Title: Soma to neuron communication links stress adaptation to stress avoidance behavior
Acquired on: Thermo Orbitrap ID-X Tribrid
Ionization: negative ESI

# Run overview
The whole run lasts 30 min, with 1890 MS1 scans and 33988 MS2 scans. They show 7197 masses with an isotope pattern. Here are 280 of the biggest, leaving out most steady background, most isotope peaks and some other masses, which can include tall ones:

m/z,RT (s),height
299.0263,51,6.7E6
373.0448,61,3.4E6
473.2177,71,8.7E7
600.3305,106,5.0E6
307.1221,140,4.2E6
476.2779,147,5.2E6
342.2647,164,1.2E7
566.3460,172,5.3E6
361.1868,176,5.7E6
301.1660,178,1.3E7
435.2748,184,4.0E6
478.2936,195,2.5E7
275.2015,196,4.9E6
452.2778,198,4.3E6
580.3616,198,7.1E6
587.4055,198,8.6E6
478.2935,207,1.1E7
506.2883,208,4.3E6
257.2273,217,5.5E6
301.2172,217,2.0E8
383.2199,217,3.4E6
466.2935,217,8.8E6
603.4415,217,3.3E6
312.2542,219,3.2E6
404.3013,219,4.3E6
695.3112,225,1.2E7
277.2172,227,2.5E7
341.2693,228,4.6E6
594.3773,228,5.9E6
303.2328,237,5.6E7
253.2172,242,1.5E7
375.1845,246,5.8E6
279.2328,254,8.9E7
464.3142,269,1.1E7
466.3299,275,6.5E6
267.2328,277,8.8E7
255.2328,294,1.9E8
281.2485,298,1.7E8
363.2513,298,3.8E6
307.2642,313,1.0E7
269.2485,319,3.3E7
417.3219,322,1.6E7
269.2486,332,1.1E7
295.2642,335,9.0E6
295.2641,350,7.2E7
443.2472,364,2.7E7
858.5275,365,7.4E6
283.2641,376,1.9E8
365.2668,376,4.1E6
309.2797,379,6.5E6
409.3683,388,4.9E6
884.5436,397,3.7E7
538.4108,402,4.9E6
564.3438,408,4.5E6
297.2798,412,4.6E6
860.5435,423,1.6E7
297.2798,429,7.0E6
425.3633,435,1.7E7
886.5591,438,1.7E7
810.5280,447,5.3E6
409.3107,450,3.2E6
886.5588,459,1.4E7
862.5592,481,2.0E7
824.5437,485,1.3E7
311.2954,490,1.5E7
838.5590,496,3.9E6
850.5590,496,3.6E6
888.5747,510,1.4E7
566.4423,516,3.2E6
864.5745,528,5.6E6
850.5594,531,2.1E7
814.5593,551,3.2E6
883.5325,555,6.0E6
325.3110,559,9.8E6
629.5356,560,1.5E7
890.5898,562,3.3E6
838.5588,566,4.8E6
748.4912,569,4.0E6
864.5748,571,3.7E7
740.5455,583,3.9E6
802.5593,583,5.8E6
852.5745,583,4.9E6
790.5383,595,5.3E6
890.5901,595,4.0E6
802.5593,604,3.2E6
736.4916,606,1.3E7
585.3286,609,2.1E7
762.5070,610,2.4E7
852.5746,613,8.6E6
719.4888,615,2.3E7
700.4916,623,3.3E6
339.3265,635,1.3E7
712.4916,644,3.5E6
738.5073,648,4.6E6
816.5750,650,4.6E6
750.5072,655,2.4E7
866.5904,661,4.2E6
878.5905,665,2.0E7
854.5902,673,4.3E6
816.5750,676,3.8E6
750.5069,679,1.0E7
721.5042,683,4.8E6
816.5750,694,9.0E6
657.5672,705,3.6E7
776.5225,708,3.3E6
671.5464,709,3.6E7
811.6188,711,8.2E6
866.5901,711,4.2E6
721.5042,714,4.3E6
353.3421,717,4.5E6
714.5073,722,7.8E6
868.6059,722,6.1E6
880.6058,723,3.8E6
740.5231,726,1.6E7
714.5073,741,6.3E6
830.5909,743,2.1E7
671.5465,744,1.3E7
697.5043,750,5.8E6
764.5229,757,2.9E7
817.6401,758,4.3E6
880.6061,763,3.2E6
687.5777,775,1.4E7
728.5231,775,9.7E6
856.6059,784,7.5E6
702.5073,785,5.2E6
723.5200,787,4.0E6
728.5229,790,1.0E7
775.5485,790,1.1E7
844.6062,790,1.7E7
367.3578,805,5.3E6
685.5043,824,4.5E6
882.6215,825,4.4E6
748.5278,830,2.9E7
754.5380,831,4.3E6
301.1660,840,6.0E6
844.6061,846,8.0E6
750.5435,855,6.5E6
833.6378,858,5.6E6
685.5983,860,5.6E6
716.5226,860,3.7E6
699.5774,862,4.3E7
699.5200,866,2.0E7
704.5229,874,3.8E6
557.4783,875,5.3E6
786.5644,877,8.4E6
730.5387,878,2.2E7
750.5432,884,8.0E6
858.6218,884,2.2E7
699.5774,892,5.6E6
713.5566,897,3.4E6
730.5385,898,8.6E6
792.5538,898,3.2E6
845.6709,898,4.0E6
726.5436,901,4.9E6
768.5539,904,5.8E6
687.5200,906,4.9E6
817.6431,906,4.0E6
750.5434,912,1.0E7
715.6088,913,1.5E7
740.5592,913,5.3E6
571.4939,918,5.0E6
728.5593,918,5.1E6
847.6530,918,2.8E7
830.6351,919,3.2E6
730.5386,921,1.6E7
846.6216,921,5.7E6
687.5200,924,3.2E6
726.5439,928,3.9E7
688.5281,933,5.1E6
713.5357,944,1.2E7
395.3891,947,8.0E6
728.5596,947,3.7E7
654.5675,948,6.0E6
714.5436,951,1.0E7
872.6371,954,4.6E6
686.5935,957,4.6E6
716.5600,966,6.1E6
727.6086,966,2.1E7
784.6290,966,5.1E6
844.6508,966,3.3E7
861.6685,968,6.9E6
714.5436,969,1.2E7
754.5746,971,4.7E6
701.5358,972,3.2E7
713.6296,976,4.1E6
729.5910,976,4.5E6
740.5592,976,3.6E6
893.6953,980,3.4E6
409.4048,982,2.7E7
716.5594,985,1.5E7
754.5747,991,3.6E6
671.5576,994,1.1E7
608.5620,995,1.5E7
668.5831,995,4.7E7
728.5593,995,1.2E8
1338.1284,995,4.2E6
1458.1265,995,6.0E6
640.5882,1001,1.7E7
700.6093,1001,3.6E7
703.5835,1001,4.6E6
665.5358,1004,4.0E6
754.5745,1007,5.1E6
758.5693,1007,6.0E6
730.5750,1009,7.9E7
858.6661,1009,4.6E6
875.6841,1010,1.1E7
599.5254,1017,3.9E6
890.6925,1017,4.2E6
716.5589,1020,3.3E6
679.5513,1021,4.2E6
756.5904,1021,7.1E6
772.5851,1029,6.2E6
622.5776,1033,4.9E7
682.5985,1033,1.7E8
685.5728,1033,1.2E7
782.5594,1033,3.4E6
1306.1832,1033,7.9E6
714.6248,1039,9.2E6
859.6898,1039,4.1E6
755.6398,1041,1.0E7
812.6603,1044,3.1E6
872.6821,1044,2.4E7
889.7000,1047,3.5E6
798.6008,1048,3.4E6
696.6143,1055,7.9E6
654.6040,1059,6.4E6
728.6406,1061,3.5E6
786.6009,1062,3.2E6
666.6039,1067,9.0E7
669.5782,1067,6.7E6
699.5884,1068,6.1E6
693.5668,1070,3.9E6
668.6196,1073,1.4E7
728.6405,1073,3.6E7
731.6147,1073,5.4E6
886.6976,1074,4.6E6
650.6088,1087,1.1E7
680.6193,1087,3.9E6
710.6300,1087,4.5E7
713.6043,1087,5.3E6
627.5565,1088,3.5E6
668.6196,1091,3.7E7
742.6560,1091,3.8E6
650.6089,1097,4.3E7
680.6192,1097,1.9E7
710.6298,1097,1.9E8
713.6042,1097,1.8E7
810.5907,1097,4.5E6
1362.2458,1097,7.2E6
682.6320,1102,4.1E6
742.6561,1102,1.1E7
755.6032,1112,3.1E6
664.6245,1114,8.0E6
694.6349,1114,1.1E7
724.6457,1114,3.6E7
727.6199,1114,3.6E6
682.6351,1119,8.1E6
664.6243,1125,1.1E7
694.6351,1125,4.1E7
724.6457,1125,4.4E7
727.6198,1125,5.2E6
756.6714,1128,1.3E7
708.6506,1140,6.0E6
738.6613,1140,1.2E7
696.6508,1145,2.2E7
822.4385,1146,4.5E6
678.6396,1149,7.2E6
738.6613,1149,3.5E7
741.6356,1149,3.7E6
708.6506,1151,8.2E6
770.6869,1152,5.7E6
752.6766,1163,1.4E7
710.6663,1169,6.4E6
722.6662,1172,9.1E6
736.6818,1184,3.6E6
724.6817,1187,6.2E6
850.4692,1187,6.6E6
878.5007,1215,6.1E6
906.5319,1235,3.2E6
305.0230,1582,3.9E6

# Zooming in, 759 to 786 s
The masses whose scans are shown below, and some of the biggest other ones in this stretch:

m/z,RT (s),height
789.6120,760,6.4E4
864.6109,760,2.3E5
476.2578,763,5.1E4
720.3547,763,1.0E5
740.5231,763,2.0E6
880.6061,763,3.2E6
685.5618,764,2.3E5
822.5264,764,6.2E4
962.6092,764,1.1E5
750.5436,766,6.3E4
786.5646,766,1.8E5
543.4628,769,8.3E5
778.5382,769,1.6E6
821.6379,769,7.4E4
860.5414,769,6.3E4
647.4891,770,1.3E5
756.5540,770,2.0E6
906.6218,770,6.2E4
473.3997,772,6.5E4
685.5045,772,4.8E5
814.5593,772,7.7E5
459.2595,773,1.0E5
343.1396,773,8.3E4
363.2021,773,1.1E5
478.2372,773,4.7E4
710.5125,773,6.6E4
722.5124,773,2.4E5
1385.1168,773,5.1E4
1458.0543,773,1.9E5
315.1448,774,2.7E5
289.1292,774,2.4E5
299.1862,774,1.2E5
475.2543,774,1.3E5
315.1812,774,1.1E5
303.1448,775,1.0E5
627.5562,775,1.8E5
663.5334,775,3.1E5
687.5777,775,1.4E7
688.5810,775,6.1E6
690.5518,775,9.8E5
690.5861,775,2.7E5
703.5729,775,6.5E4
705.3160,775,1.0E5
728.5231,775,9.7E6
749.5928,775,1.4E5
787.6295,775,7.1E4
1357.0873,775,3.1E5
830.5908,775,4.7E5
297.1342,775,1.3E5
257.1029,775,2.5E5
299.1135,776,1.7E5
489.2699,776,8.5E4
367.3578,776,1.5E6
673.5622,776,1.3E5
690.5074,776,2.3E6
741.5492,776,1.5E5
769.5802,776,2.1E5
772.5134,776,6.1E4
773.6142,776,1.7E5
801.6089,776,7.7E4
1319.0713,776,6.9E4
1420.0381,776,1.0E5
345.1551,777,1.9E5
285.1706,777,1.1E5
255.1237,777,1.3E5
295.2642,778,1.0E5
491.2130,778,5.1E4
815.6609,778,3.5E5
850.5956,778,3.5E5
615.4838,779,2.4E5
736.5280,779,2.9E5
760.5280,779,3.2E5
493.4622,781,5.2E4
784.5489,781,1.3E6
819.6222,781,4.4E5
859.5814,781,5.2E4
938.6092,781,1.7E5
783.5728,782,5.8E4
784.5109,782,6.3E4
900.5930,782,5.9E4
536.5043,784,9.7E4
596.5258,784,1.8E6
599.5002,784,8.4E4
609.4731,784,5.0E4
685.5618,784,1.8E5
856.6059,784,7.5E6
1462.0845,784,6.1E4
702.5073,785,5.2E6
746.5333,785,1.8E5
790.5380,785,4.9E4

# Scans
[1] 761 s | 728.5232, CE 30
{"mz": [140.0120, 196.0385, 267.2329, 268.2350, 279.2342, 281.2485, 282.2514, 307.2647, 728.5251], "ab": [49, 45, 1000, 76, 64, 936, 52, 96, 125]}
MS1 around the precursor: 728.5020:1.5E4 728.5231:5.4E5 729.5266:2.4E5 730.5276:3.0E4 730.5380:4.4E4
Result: PE 17:1_18:1, C40H76NO8P, [M-H]-; phosphatidylethanolamine by its class-specific fragments.
Annotated peaks: 140.0120: C2H7NO4P-; 196.0385: C5H11NO5P-; 267.2329: C17H31O2-; 281.2485: C18H33O2-; 307.2647: C20H35O2-; 728.5251: precursor

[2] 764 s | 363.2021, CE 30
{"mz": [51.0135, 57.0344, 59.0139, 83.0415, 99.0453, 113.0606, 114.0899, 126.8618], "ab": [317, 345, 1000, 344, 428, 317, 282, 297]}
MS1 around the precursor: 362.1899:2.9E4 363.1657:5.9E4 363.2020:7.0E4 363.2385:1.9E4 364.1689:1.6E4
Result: The ion is C17H31O8-.
Annotated peaks: 57.0344: C3H5O-; 59.0139: C2H3O2-; 99.0453: C5H7O2-; 113.0606: C6H9O2-

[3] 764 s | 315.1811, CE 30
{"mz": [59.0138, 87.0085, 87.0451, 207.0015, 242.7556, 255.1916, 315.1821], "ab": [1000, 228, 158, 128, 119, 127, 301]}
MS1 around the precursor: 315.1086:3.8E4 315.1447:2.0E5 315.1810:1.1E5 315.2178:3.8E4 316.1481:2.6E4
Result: The ion is C16H27O6-.
Annotated peaks: 59.0138: C2H3O2-; 87.0085: C3H3O3-; 87.0451: C4H7O2-; 315.1821: precursor

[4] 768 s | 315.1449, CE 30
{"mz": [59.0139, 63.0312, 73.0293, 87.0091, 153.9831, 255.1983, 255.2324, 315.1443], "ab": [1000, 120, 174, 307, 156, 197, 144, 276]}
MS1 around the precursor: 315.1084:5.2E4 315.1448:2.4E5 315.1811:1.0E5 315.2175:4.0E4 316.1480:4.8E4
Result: The ion is C15H23O7-. This scan alone may not settle the call.
Annotated peaks: 59.0139: C2H3O2-; 73.0293: C3H5O2-; 87.0091: C3H3O3-; 315.1443: precursor

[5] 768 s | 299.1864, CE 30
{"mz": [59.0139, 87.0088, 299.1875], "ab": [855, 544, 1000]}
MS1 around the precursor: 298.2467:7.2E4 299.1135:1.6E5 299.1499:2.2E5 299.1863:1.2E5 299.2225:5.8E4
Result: The ion is C16H27O5-.
Annotated peaks: 59.0139: C2H3O2-; 87.0088: C3H3O3-; 299.1875: precursor

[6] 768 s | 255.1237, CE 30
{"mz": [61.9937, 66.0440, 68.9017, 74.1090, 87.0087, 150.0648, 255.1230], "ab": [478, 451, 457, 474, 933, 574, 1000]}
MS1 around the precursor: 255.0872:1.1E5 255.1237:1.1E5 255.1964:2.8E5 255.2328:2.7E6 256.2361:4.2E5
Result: Best ion formula, uncertain: C13H19O5-. This scan alone may not settle the call. The spectrum may be mixed.

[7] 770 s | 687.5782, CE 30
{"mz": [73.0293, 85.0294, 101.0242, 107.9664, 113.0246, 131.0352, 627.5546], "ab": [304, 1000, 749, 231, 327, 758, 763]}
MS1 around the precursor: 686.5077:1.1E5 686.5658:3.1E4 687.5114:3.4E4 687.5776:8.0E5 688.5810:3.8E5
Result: Best ion formula, uncertain: C40H79O8-. This scan alone may not settle the call.
Annotated peaks: 73.0293: C3H5O2-; 85.0294: C4H5O2-; 101.0242: C4H5O3-; 113.0246: C5H5O3-; 131.0352: C5H7O4-

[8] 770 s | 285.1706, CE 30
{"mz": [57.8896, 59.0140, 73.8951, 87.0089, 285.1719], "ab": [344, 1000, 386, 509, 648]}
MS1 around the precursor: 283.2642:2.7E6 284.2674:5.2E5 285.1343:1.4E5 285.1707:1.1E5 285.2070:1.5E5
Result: Best ion formula, uncertain: C15H25O5-. The spectrum may be mixed.
Annotated peaks: 59.0140: C2H3O2-; 87.0089: C3H3O3- loss of C12H22O2; 285.1719: precursor

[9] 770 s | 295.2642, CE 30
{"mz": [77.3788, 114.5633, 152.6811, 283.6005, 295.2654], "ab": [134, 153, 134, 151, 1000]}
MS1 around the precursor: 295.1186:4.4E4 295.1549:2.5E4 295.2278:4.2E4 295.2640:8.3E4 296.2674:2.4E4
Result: The ion is C19H35O2-. Possibly formed in the source. The spectrum may be mixed.

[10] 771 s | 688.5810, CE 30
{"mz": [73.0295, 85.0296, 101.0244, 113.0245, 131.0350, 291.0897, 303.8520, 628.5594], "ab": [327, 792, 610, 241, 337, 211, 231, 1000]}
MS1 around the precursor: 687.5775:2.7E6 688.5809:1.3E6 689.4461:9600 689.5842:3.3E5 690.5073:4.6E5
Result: Best ion formula, uncertain: C40H79O8-. The selected precursor is its M+1 isotope peak.

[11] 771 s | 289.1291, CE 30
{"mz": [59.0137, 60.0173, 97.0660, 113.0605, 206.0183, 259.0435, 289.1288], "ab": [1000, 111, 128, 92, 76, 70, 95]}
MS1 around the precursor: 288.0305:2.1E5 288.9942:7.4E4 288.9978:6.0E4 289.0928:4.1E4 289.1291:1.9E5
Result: Best ion formula, uncertain: C13H21O7-. The spectrum may be mixed.
Annotated peaks: 59.0137: C2H3O2-; 97.0660: C6H9O- loss of C7H12O6; 113.0605: C6H9O2- loss of C7H12O5; 289.1288: precursor

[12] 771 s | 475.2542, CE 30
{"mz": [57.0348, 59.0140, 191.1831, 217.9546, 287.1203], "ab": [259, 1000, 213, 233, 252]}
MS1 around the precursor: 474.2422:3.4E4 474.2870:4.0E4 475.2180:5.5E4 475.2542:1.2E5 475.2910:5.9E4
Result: Best ion formula, uncertain: C23H39O10-. The spectrum may be mixed.
Annotated peaks: 57.0348: C3H5O-; 59.0140: C2H3O2-

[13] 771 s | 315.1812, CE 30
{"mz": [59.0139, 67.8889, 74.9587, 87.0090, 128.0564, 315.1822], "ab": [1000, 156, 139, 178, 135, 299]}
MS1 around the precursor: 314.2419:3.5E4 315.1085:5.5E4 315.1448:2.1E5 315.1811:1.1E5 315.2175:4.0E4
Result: Best ion formula, uncertain: C16H27O6-. The spectrum may be mixed.
Annotated peaks: 59.0139: C2H3O2-; 87.0090: C3H3O3-; 315.1822: precursor

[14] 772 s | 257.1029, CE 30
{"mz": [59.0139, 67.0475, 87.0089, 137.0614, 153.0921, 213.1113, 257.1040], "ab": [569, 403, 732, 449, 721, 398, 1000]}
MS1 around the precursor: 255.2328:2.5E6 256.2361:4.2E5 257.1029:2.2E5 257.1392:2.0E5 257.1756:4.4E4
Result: The ion is C12H17O6-.
Annotated peaks: 59.0139: C2H3O2- loss of C10H14O4; 87.0089: C3H3O3- loss of C9H14O3; 137.0614: C8H9O2- loss of C4H8O4; 153.0921: C9H13O2- loss of C3H4O4; 257.1040: precursor

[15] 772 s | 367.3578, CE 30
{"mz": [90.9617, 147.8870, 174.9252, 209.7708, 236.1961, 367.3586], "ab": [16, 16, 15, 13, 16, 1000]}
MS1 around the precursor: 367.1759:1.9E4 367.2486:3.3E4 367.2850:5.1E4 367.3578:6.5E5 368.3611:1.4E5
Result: Best ion formula, uncertain: C24H47O2-. This scan alone may not settle the call.

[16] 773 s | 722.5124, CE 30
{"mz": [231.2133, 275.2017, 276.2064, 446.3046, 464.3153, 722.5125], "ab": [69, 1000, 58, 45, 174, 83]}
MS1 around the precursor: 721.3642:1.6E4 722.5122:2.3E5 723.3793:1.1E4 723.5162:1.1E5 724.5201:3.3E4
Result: Ion C41H73NO7P-, likely [M-H]- of C41H74NO7P; structure open. Class: Glycerophospholipids.
Annotated peaks: 275.2017: C18H27O2-; 446.3046: C23H45NO5P-; 464.3153: C23H47NO6P-; 722.5125: precursor

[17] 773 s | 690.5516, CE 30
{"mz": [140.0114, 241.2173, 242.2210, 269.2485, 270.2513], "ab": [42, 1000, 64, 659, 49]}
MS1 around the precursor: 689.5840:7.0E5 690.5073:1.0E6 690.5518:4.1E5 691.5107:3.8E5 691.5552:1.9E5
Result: Elutes with scan 7, and the two masses fit one molecule, C38H76O6, as [M+CH3COO]- there and [M+NO3]- here. Without that clue: Candidate ion formulas, none certain: C38H76NO9- 0.85. Top candidate: [M+CH3COO]- of C36H73NO7. If C38H76NO9-: fragments: 269.2485 C17H33O2-, 241.2173 C15H29O2-. The spectrum may be mixed.

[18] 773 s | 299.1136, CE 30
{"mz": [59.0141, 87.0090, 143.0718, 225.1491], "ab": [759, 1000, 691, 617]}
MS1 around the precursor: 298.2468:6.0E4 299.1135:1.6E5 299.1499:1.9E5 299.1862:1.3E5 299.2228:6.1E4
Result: Best ion formula, uncertain: C14H19O7-. The spectrum may be mixed.
Annotated peaks: 59.0141: C2H3O2-; 87.0090: C3H3O3-; 143.0718: C7H11O3- loss of C7H8O4

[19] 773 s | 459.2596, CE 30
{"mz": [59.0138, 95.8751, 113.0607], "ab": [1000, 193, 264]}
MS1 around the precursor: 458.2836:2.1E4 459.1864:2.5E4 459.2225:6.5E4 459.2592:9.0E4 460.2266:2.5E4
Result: Best ion formula, uncertain: C23H39O9-. The spectrum may be mixed.
Annotated peaks: 59.0138: C2H3O2-; 113.0607: C6H9O2-

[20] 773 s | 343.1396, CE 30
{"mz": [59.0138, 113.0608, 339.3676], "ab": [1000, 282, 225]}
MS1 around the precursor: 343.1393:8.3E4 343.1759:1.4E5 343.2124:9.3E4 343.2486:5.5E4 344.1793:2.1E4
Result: The ion is C16H23O8-.
Annotated peaks: 59.0138: C2H3O2-; 113.0608: C6H9O2-

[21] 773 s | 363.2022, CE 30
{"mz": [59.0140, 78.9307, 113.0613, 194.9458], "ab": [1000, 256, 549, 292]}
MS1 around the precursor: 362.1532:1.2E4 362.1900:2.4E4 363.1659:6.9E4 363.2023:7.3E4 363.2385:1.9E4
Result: The ion is C17H31O8-.
Annotated peaks: 59.0140: C2H3O2-; 113.0613: C6H9O2-

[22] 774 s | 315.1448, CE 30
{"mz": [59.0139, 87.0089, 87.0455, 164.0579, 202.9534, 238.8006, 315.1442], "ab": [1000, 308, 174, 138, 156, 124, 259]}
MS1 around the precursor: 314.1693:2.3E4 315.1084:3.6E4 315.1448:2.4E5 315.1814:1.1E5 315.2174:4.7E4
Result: The ion is C15H23O7-.
Annotated peaks: 59.0139: C2H3O2-; 87.0089: C3H3O3-; 87.0455: C4H7O2-; 315.1442: precursor

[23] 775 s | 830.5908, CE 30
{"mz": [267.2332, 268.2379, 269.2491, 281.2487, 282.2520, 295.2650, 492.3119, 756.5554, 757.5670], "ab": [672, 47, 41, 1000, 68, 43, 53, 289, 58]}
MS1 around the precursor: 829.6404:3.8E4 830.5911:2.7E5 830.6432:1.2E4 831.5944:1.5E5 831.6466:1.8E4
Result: Level 3: PC 17:1_18:1 | C43H82NO8P | [M+CH3COO]-.
Annotated peaks: 267.2332: C17H31O2-; 269.2491: C17H33O2-; 281.2487: C18H33O2-; 295.2650: C19H35O2-; 756.5554: C42H79NO8P- loss of C3H6O2

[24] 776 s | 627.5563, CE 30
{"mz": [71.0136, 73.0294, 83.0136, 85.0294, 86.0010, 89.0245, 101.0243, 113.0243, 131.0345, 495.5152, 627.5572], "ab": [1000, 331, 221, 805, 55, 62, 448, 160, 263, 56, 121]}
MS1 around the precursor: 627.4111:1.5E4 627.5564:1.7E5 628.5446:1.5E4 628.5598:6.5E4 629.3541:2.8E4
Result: Elutes with scan 7, and the two masses fit one molecule, C38H76O6, as [M+CH3COO]- there and [M-H]- here. That would make the ion C38H75O6-.
Annotated peaks: 71.0136: C3H3O2-; 73.0294: C3H5O2-; 83.0136: C4H3O2-; 85.0294: C4H5O2-; 89.0245: C3H5O3-; 101.0243: C4H5O3-; 113.0243: C5H5O3-; 131.0345: C5H7O4-; 495.5152: C33H67O2- loss of C5H8O4; 627.5572: precursor

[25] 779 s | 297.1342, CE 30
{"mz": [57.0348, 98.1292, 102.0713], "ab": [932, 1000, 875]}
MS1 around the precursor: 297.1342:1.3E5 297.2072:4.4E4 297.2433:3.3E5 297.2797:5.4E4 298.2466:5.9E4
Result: Best ion formula, uncertain: C15H21O6-. This scan alone may not settle the call. The spectrum may be mixed.

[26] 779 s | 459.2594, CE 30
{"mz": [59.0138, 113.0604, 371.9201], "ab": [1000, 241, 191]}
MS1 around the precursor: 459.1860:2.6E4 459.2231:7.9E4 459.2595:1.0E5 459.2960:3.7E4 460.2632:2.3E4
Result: Best ion formula, uncertain: C23H39O9-. The spectrum may be mixed.
Annotated peaks: 59.0138: C2H3O2-; 113.0604: C6H9O2-

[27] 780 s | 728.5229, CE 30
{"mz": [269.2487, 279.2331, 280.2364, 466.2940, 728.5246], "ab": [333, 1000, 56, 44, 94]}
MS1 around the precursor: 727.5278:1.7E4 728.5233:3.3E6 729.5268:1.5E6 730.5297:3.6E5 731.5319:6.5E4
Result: phosphatidylethanolamine; PE 17:0_18:2; C40H76NO8P; [M-H]-. Chain lengths come from the fragments; sn-positions and double-bond positions are open.
Annotated peaks: 269.2487: C17H33O2-; 279.2331: C18H31O2-; 466.2940: C22H45NO7P-; 728.5246: precursor

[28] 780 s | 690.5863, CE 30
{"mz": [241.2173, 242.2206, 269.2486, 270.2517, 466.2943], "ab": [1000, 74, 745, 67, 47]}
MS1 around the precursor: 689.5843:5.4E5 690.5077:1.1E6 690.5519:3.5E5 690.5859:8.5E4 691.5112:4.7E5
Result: Candidate ion formulas, none certain: C39H80NO8- 0.18. The spectrum may be mixed.

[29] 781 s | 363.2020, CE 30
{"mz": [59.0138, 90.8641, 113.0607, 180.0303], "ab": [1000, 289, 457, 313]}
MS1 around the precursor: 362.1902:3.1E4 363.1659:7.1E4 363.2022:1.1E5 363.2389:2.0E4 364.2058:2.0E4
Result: The ion is C17H31O8-.
Annotated peaks: 59.0138: C2H3O2-; 113.0607: C6H9O2-

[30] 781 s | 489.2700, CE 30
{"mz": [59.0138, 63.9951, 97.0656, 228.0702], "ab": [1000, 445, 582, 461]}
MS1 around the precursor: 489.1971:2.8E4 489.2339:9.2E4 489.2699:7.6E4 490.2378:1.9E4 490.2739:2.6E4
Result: Best ion formula, uncertain: C24H41O10-. This scan alone may not settle the call. The spectrum may be mixed.
Annotated peaks: 59.0138: C2H3O2-; 63.9951: C4O-•; 97.0656: C6H9O-

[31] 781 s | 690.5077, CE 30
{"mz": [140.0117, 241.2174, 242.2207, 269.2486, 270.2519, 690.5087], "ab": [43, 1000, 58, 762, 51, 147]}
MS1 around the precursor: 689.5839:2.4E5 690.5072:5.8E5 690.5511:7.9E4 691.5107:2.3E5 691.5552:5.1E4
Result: [M-H]- of PE 15:0_17:0, C37H74NO8P (rule-based lipid annotation).
Annotated peaks: 140.0117: C2H7NO4P-; 241.2174: C15H29O2-; 269.2486: C17H33O2-; 690.5087: precursor

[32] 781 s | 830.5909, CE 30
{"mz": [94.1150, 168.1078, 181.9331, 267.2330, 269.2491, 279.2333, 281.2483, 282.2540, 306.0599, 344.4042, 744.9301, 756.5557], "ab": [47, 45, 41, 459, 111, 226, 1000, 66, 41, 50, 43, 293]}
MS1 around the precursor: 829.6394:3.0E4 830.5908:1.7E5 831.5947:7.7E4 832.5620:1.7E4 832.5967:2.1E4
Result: Fragments are those of a phosphatidylcholine. Mass fits PC 17:1_18:1, C43H82NO8P, as [M+CH3COO]-.
Annotated peaks: 267.2330: C17H31O2-; 269.2491: C17H33O2-; 279.2333: C18H31O2-; 281.2483: C18H33O2-; 306.0599: C7H17NO10P-; 756.5557: C42H79NO8P- loss of C3H6O2

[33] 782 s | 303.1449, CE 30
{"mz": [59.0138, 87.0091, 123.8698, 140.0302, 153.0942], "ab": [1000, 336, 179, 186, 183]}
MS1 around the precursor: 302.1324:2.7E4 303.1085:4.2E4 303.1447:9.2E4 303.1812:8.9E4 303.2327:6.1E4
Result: Best ion formula, uncertain: C14H23O7-. The spectrum may be mixed.
Annotated peaks: 59.0138: C2H3O2-; 87.0091: C3H3O3-

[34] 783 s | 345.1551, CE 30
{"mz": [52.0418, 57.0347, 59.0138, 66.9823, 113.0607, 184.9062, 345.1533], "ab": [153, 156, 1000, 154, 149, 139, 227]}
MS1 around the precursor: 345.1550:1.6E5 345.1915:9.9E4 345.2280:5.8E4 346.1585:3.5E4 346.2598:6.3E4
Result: The ion is C16H25O8-.
Annotated peaks: 57.0347: C3H5O-; 59.0138: C2H3O2-; 113.0607: C6H9O2-; 345.1533: precursor

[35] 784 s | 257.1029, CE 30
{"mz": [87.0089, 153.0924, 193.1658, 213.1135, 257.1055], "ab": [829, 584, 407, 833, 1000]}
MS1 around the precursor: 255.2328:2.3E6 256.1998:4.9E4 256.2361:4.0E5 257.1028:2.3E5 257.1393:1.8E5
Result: The ion is C12H17O6-.
Annotated peaks: 87.0089: C3H3O3- loss of C9H14O3; 153.0924: C9H13O2- loss of C3H4O4; 213.1135: C11H17O4- loss of CO2; 257.1055: precursor
Possible structures for C12H18O6 [M-H]- (probability): tensyuic acid B, C=C(C(=O)O)C(CCCCCC(=O)OC)C(=O)O: 0.05; Hexylitaconic acid E, C=C(C(=O)O)C(CCCCCOC(C)=O)C(=O)O: 0.05; something else: 0.90

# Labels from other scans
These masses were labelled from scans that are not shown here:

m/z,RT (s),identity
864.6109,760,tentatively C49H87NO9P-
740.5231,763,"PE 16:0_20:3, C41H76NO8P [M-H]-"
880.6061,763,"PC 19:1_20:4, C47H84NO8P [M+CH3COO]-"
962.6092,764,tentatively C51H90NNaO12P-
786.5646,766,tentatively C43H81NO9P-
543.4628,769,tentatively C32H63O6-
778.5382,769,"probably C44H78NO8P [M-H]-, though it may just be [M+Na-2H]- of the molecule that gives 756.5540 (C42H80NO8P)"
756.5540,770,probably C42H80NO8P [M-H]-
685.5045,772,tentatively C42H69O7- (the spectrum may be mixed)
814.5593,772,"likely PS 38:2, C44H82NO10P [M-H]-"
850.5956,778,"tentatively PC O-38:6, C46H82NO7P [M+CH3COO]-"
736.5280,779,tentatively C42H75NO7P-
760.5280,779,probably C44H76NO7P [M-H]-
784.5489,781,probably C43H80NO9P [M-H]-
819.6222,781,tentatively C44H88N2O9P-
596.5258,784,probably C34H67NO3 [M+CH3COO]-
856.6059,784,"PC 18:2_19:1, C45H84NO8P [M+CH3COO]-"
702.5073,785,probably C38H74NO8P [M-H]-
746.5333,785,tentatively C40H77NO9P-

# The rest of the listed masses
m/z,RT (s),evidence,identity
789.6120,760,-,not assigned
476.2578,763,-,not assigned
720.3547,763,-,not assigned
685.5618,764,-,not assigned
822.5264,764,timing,probably [M-H+CH3COONa]- of the molecule that gives 740.5231 (PE 16:0_20:3)
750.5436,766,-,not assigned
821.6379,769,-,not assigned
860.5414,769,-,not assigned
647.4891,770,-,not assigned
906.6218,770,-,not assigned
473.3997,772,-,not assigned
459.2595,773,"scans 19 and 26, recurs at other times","tentatively C23H39O9- (the spectrum may be mixed) (perhaps background, or a peak's tail)"
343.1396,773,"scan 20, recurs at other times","C16H23O8- (perhaps background, or a peak's tail)"
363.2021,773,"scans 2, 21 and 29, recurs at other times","C17H31O8- (perhaps background, or a peak's tail)"
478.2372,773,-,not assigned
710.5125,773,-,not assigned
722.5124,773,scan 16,probably C41H74NO7P [M-H]-
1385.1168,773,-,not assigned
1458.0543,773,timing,probably [2M-H]- of the molecule that gives 728.5231 (PE 17:1_18:1)
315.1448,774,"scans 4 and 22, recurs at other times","probably C15H23O7- (perhaps background, or a peak's tail)"
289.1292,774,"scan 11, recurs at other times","tentatively C13H21O7- (the spectrum may be mixed) (perhaps background, or a peak's tail)"
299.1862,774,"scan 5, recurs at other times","C16H27O5- (perhaps background, or a peak's tail)"
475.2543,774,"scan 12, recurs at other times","tentatively C23H39O10- (the spectrum may be mixed) (perhaps background, or a peak's tail)"
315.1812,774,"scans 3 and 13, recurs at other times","C16H27O6- (perhaps background, or a peak's tail)"
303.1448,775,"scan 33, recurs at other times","tentatively C14H23O7- (the spectrum may be mixed) (perhaps background, or a peak's tail)"
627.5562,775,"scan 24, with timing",probably [M-H]- of the molecule that gives 687.5777 (tentatively C38H76O6)
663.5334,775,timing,probably [M+Cl]- of the molecule that gives 687.5777 (tentatively C38H76O6)
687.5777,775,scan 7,"tentatively C40H79O8-, which with 627.5562, 673.5622, 663.5334, 690.5518 and 741.5492 fits [M+CH3COO]- of C38H76O6"
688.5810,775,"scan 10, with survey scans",probably an isotope peak of 687.5777
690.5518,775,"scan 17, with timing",probably [M+NO3]- of the molecule that gives 687.5777 (tentatively C38H76O6)
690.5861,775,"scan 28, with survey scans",probably an isotope peak of 687.5777
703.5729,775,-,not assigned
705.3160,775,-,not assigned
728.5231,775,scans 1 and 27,"PE 17:1_18:1, C40H76NO8P [M-H]-"
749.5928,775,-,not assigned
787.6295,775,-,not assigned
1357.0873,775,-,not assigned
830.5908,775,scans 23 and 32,"PC 17:1_18:1, C43H82NO8P [M+CH3COO]-"
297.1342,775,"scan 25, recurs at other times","tentatively C15H21O6- (the spectrum may be mixed) (perhaps background, or a peak's tail)"
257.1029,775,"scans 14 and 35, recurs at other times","C12H17O6- (perhaps background, or a peak's tail)"
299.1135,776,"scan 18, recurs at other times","tentatively C14H19O7- (the spectrum may be mixed) (perhaps background, or a peak's tail)"
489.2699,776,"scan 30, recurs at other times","tentatively C24H41O10- (the spectrum may be mixed) (perhaps background, or a peak's tail)"
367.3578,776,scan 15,tentatively C24H47O2-
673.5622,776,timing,probably [M+HCOO]- of the molecule that gives 687.5777 (tentatively C38H76O6)
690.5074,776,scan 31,"PE 15:0_17:0, C37H74NO8P [M-H]-"
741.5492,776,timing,probably [M+CF3COO]- of the molecule that gives 687.5777 (tentatively C38H76O6)
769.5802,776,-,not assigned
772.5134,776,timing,probably [M-H+CH3COONa]- of the molecule that gives 690.5074 (PE 15:0_17:0)
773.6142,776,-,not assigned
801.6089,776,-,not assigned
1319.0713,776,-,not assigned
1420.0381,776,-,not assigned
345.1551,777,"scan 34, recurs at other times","C16H25O8- (perhaps background, or a peak's tail)"
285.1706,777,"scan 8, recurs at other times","tentatively C15H25O5- (the spectrum may be mixed) (perhaps background, or a peak's tail)"
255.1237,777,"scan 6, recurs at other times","tentatively C13H19O5- (the spectrum may be mixed) (perhaps background, or a peak's tail)"
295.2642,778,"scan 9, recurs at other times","probably C19H35O2- (the spectrum may be mixed) (perhaps background, or a peak's tail)"
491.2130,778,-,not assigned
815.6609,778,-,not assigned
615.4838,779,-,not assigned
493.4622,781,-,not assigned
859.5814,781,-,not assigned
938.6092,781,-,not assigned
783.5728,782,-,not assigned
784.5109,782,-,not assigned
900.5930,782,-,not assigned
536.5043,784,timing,probably [M-H]- of the molecule that gives 596.5258 (C34H67NO3)
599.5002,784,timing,probably [M+NO3]- of the molecule that gives 596.5258 (C34H67NO3)
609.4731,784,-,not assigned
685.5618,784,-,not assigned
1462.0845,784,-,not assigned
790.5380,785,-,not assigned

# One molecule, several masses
- At 763 s, 2 masses probably come from one molecule, PE 16:0_20:3 (C41H76NO8P): 740.5231 [M-H]- and 822.5264 [M-H+CH3COONa]-.
- At 775 s, 2 masses probably come from one molecule, PE 17:1_18:1 (C40H76NO8P): 728.5231 [M-H]- and 1458.0543 [2M-H]-.
- At 775 s, 6 masses probably come from one molecule, C38H76O6: 687.5777 [M+CH3COO]-, 627.5562 [M-H]-, 673.5622 [M+HCOO]-, 663.5334 [M+Cl]-, 690.5518 [M+NO3]- and 741.5492 [M+CF3COO]-.
- At 776 s, 2 masses probably come from one molecule, PE 15:0_17:0 (C37H74NO8P): 690.5074 [M-H]- and 772.5134 [M-H+CH3COONa]-.
- At 784 s, 3 masses probably come from one molecule, C34H67NO3: 596.5258 [M+CH3COO]-, 536.5043 [M-H]- and 599.5002 [M+NO3]-.